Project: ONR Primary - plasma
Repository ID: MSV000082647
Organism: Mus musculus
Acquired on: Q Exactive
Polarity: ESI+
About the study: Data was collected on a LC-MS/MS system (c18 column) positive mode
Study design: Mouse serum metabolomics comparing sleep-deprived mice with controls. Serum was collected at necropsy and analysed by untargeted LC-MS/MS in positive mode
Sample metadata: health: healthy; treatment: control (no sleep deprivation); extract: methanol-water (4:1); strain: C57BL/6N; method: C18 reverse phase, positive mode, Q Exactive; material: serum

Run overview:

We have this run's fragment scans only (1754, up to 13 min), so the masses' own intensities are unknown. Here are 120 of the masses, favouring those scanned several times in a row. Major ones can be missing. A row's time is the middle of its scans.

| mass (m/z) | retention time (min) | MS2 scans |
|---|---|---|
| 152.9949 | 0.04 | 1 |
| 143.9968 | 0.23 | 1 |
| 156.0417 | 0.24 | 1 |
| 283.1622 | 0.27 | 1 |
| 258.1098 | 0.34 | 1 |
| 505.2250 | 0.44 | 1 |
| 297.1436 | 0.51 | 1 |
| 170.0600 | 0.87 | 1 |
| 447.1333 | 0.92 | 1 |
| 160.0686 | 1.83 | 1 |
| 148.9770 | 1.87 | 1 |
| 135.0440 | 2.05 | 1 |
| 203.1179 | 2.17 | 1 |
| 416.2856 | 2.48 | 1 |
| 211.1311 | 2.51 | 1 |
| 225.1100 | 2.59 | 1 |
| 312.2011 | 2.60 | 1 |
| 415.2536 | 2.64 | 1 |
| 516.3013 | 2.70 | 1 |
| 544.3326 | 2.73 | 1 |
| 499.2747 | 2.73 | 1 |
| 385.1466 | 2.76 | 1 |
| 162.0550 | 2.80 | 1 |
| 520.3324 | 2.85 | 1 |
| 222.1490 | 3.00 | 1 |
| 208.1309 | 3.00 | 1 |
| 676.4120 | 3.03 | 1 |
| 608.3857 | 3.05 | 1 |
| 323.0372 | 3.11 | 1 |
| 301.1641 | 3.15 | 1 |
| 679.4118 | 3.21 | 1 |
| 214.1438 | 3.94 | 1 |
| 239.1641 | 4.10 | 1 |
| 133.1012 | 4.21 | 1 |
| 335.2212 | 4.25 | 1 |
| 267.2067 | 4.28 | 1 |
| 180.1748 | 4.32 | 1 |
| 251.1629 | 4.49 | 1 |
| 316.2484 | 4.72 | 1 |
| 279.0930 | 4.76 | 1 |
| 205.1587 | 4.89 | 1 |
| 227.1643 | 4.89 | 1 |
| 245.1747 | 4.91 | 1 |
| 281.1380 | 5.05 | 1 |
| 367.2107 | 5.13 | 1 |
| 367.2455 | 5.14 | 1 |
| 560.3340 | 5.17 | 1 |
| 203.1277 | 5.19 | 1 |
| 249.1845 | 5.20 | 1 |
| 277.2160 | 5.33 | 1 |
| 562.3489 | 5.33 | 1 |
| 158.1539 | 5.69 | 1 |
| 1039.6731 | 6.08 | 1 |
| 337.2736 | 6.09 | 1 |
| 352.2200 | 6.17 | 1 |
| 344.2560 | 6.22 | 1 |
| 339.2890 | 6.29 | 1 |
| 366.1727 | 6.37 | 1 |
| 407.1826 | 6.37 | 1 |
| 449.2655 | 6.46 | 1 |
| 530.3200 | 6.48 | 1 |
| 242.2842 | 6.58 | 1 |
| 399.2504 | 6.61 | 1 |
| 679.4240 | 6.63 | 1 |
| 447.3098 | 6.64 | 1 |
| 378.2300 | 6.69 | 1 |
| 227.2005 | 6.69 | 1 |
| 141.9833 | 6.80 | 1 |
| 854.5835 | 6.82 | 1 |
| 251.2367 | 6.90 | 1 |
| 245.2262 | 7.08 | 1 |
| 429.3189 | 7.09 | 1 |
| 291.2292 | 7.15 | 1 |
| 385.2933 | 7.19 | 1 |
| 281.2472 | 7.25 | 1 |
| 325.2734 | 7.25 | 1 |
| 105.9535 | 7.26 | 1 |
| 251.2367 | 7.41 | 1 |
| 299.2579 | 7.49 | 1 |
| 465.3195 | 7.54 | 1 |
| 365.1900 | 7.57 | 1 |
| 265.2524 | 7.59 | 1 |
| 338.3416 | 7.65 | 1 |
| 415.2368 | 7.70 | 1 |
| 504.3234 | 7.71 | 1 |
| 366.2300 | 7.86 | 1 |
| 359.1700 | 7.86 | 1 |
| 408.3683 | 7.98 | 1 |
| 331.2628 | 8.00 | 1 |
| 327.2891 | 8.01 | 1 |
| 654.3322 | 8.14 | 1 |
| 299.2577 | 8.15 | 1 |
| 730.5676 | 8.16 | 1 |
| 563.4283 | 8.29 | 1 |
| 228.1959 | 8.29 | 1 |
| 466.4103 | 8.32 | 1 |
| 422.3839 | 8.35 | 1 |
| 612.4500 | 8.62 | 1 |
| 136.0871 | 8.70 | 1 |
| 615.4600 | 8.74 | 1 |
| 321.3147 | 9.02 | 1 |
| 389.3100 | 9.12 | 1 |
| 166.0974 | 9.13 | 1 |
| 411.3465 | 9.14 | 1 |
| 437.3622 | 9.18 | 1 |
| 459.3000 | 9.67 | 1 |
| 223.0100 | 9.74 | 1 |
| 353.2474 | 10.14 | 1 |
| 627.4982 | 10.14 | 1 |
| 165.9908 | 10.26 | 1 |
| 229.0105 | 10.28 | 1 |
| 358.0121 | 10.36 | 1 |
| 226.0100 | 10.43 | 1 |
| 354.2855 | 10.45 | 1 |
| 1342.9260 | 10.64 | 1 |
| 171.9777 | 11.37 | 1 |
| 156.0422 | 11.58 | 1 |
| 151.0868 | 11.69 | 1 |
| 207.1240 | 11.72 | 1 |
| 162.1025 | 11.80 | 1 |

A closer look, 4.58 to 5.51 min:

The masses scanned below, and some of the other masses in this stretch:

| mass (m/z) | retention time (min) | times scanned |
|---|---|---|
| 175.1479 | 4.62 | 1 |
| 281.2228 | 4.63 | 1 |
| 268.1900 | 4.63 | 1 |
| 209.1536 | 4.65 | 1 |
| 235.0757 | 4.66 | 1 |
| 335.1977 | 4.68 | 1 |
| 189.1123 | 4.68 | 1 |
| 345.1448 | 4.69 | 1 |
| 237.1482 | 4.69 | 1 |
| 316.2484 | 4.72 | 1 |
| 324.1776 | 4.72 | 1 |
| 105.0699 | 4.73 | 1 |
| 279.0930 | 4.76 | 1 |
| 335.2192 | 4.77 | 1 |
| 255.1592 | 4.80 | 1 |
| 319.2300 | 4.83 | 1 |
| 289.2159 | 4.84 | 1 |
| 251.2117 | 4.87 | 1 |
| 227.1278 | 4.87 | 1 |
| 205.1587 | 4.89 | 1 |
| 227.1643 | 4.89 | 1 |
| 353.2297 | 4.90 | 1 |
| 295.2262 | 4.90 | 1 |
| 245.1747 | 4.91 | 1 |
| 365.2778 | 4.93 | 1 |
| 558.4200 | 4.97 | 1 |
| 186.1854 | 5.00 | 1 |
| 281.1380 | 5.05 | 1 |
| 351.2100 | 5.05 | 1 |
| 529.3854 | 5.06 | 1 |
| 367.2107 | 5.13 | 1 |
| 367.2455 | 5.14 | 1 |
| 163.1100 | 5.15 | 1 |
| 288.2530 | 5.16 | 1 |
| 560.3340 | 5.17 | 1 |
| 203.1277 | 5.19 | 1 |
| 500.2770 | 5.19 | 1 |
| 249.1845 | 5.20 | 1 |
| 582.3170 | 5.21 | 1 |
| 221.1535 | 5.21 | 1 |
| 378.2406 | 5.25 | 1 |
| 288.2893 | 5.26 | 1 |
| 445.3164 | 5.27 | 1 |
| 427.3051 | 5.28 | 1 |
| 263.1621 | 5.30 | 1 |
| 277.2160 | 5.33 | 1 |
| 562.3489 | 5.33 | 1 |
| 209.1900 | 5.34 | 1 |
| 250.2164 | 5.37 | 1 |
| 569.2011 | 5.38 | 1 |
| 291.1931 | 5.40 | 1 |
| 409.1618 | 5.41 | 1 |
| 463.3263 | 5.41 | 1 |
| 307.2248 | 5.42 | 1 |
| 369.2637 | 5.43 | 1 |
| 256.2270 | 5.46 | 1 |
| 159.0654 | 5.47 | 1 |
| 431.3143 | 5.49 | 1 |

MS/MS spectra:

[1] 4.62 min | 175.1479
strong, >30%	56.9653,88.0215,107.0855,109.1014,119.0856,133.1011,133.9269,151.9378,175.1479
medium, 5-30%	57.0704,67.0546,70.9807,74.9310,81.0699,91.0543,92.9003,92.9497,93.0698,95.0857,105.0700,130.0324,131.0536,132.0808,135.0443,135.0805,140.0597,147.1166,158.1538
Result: Composition C13H19+; not identified further. Possibly formed in the source.

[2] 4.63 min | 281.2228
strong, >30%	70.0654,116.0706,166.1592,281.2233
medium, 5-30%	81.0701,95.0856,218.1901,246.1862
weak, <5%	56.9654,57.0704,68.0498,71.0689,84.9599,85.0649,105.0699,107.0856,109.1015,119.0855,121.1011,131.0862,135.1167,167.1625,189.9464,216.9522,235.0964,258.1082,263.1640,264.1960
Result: Ion formula probably C16H29N2O2+. Class: Carboxylic acids and derivatives.
Peaks:
- 68.0498 C4H6N+
- 70.0654 C4H8N+
- 81.0701 C6H9+
- 95.0856 C7H11+
- 107.0856 C8H11+
- 116.0706 C5H10NO2+
- 166.1592 C11H20N+
- 218.1901 C15H24N+ (CH5NO2 lost)
- 246.1862 C16H24NO+ (H2O + NH3 lost)
- 281.2233 precursor

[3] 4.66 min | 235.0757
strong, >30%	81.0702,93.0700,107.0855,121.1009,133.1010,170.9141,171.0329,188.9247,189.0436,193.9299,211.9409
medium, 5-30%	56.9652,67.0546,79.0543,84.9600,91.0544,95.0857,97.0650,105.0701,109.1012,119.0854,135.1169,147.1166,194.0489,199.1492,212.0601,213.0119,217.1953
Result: Fragments with one fitting formula: 97.0650 C6H9O+, 95.0857 C7H11+, 93.0700 C7H9+, 81.0702 C6H9+, 79.0543 C6H7+, 67.0546 C5H7+.

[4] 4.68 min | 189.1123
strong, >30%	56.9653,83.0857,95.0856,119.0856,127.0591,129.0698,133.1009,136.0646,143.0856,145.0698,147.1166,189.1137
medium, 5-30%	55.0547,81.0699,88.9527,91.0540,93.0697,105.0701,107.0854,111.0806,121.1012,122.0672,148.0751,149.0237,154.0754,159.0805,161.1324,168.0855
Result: Composition C9H17O4+; not identified further. A better scan would help confirm this. Much of the strong signal is not assigned to this ion.

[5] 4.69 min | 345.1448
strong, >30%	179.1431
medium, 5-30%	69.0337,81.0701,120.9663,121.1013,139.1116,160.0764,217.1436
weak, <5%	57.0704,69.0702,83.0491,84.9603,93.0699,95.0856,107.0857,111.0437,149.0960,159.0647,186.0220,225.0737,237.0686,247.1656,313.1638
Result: Fragments with one fitting formula: 139.1116 C9H15O+, 121.1013 C9H13+, 81.0701 C6H9+, 69.0337 C4H5O+. Candidate ion formulas, none certain: C18H21N2O5+, score 0.19.

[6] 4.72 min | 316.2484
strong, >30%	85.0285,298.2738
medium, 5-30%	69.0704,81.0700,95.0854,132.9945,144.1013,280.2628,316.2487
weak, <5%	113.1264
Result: Composition C17H34NO4+; not identified further. A better scan would help confirm this.
Peaks:
- 69.0704 C5H9+
- 81.0700 C6H9+
- 85.0285 C4H5O2+
- 95.0854 C7H11+
- 144.1013 C7H14NO2+
- 316.2487 precursor

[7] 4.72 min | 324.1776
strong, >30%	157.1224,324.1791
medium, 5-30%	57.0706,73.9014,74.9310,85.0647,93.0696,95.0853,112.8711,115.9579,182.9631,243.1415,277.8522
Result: Fragments with one fitting formula: 157.1224 C9H17O2+, 95.0853 C7H11+, 93.0696 C7H9+, 85.0647 C5H9O+, 57.0706 C4H9+.

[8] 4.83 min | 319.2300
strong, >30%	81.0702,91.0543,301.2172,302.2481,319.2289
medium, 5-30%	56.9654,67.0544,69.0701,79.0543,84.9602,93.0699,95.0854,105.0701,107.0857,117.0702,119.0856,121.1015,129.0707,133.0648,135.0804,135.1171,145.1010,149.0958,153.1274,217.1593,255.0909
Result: Fragments with one fitting formula: 119.0856 C9H11+, 117.0702 C9H9+, 107.0857 C8H11+, 105.0701 C8H9+, 95.0854 C7H11+, 93.0699 C7H9+, 91.0543 C7H7+, 81.0702 C6H9+, 79.0543 C6H7+, 69.0701 C5H9+, 67.0544 C5H7+. Commonly read as 91.0543 (benzyl or tropylium), though other structures fit.

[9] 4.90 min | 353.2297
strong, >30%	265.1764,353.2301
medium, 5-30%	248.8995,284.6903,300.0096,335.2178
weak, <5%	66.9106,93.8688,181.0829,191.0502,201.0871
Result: Unknown.

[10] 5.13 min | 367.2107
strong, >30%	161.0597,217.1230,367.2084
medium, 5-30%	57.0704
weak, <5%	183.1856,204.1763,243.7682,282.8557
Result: Candidate ion formulas, none certain: C20H31O6+, score 0.64. If right, neutral C20H30O6, [M+H]+. Assuming C20H31O6+: fragments: 217.1230 C14H17O2+, 161.0597 C10H9O2+, 57.0704 C4H9+.

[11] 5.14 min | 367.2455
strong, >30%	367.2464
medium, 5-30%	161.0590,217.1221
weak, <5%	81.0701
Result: Ion formula probably C19H36NaO5+. Another ion of the same compound would help confirm this.

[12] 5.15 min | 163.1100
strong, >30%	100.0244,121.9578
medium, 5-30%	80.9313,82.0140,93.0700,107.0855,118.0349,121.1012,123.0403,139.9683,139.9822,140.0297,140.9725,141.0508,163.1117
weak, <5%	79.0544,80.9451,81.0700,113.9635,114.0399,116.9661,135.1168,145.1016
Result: Fragments with one fitting formula: 121.1012 C9H13+, 107.0855 C8H11+, 93.0700 C7H9+.

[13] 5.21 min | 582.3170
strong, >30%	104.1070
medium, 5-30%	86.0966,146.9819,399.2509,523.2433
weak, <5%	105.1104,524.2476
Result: A weak lead: PC 20:3, C28H50NO8P, [M+Na]+.
Peaks:
- 86.0966 C5H12N+
- 104.1070 C5H14NO+
- 146.9819 C2H5NaO4P+
- 523.2433 C25H41NaO8P+ (C3H9N lost)

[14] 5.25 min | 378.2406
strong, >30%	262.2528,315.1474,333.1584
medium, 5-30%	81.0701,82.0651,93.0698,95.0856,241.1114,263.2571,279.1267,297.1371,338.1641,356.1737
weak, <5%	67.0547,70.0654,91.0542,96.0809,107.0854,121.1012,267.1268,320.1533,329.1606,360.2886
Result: Ion formula probably C18H37NO5P+. Much of the strong signal is not assigned to this ion.

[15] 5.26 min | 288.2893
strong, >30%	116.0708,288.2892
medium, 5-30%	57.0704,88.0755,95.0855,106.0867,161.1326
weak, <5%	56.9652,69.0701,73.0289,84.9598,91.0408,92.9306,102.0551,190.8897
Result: Composition C17H38NO2+; not identified further.

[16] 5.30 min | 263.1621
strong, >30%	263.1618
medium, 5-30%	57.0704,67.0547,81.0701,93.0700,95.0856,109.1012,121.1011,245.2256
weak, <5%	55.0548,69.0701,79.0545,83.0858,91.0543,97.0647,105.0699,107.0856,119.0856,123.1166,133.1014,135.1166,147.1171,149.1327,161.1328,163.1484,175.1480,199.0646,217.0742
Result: Ion formula probably C14H24NaO3+.
Peaks:
- 55.0548 C4H7+
- 57.0704 C4H9+
- 67.0547 C5H7+
- 69.0701 C5H9+
- 79.0545 C6H7+
- 81.0701 C6H9+
- 83.0858 C6H11+
- 91.0543 C7H7+
- 93.0700 C7H9+
- 95.0856 C7H11+
- 97.0647 C6H9O+
- 105.0699 C8H9+
- 107.0856 C8H11+
- 109.1012 C8H13+
- 119.0856 C9H11+
- 121.1011 C9H13+
- 123.1166 C9H15+
- 133.1014 C10H13+
- 135.1166 C10H15+
- 147.1171 C11H15+
- 149.1327 C11H17+
- 161.1328 C12H17+
- 163.1484 C12H19+
- 175.1480 C13H19+
- 263.1618 precursor

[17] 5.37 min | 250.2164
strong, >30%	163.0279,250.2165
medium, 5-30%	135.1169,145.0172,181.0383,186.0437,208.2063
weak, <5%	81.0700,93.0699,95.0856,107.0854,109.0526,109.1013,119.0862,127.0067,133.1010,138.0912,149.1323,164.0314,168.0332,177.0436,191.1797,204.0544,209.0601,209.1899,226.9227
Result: Composition C16H28NO+; not identified further. Another ion of the same compound would help confirm this.

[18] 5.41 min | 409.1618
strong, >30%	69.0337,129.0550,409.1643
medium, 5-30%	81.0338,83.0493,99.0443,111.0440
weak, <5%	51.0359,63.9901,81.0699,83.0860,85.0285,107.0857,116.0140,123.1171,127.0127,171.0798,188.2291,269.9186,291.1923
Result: Ion formula probably C22H26NaO6+. A better scan would help confirm this.
Peaks:
- 69.0337 C4H5O+
- 81.0338 C5H5O+
- 81.0699 C6H9+
- 83.0493 C5H7O+
- 83.0860 C6H11+
- 85.0285 C4H5O2+
- 99.0443 C5H7O2+
- 107.0857 C8H11+
- 111.0440 C6H7O2+
- 123.1171 C9H15+
- 129.0550 C6H9O3+
- 171.0798 C12H11O+
- 409.1643 precursor

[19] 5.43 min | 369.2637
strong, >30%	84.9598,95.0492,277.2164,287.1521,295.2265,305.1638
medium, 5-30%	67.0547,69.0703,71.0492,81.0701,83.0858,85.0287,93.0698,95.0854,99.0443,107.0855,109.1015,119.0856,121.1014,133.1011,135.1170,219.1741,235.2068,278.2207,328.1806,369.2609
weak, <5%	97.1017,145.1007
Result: Fragments with one fitting formula: 135.1170 C10H15+, 133.1011 C10H13+, 121.1014 C9H13+, 119.0856 C9H11+, 109.1015 C8H13+, 107.0855 C8H11+, 99.0443 C5H7O2+, 95.0854 C7H11+, 95.0492 C6H7O+, 93.0698 C7H9+, 85.0287 C4H5O2+, 83.0858 C6H11+, 81.0701 C6H9+, 71.0492 C4H7O+, 69.0703 C5H9+, 67.0547 C5H7+.

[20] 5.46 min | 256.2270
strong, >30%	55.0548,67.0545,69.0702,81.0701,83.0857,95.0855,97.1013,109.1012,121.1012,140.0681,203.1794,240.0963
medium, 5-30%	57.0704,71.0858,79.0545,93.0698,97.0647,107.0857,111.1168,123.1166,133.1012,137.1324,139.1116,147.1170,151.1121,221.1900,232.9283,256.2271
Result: Likely formula C15H26O2 ([M+NH4]+, ion C15H30NO2+).
Peaks:
- 55.0548 C4H7+
- 57.0704 C4H9+
- 67.0545 C5H7+
- 69.0702 C5H9+
- 71.0858 C5H11+
- 79.0545 C6H7+
- 81.0701 C6H9+
- 83.0857 C6H11+
- 93.0698 C7H9+
- 95.0855 C7H11+
- 97.0647 C6H9O+
- 97.1013 C7H13+
- 107.0857 C8H11+
- 109.1012 C8H13+
- 111.1168 C8H15+
- 121.1012 C9H13+
- 123.1166 C9H15+
- 133.1012 C10H13+
- 137.1324 C10H17+
- 139.1116 C9H15O+
- 203.1794 C15H23+ (2 H2O + NH3 lost)
- 221.1900 C15H25O+ (H2O + NH3 lost)
- 256.2271 precursor

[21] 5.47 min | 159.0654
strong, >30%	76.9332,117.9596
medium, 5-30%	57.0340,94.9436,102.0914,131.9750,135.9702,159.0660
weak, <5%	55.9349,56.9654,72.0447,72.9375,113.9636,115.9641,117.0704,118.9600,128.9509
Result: Ion formula probably C7H11O4+. A better scan would help confirm this. Much of the strong signal is not assigned to this ion.

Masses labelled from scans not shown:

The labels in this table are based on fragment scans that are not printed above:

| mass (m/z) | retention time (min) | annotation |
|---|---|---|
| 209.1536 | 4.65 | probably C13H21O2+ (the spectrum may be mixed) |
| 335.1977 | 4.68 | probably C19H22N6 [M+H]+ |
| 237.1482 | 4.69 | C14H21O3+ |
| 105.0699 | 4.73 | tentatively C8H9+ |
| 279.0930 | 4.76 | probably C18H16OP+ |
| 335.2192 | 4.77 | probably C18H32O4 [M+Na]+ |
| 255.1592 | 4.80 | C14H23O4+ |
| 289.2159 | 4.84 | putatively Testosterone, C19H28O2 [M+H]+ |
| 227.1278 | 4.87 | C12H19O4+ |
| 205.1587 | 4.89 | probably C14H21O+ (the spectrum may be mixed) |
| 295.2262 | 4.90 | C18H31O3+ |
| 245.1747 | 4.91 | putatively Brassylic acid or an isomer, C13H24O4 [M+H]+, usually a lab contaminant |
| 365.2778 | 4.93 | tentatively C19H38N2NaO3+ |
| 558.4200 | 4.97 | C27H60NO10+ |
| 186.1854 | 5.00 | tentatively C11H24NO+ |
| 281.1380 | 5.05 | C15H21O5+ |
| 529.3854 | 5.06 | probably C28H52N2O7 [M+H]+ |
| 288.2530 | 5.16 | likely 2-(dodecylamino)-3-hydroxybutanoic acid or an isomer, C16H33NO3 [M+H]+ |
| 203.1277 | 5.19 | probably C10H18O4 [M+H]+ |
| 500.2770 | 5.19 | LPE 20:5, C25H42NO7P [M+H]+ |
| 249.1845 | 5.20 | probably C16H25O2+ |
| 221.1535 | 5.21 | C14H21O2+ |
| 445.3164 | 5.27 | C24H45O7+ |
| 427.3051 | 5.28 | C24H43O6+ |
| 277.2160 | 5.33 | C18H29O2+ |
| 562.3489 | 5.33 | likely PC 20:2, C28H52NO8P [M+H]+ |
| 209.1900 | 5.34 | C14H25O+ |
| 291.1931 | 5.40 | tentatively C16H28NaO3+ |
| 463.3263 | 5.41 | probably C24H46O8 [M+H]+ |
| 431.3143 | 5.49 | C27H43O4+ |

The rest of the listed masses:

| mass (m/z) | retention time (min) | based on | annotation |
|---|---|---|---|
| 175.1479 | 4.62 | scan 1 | probably C13H19+ |
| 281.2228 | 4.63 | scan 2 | tentatively C16H29N2O2+ |
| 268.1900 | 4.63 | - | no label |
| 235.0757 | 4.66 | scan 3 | no label |
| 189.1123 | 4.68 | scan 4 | probably C9H17O4+ (the spectrum may be mixed) |
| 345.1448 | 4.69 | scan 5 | no label |
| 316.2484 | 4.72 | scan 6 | probably C17H34NO4+ |
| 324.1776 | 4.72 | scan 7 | no label |
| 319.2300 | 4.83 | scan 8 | no label |
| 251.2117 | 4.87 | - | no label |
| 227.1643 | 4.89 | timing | probably [M+H-H2O]+ of the molecule that gives 245.1747 (putatively Brassylic acid or an isomer), usually a lab contaminant |
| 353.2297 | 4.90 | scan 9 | no label |
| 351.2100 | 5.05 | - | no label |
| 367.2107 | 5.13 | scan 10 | no label |
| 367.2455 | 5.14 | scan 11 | tentatively C19H36NaO5+ |
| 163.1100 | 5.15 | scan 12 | no label |
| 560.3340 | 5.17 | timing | probably [M+H]+ of the molecule that gives 582.3170 (tentatively PC 20:3) |
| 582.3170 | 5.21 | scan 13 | tentatively PC 20:3, C28H50NO8P [M+Na]+ |
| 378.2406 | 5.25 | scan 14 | tentatively C18H37NO5P+ (the spectrum may be mixed) |
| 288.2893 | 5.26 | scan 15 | probably C17H38NO2+ |
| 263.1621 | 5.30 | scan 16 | tentatively C14H24NaO3+ |
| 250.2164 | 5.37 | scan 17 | probably C16H28NO+ |
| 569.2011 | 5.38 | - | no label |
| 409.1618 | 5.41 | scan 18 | tentatively C22H26NaO6+ |
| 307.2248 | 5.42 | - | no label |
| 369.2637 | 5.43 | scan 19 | no label |
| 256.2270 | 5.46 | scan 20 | probably C15H26O2 [M+NH4]+ |
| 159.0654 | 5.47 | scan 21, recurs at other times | tentatively C7H11O4+ (the spectrum may be mixed) (perhaps background, or a peak's tail) |

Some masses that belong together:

- At 4.91 min, 2 masses probably come from one molecule, putatively Brassylic acid or an isomer (C13H24O4), usually a lab contaminant: 245.1747 [M+H]+ and 227.1643 [M+H-H2O]+.
- At 5.21 min, 2 masses probably come from one molecule, tentatively PC 20:3 (C28H50NO8P): 582.3170 [M+Na]+ and 560.3340 [M+H]+.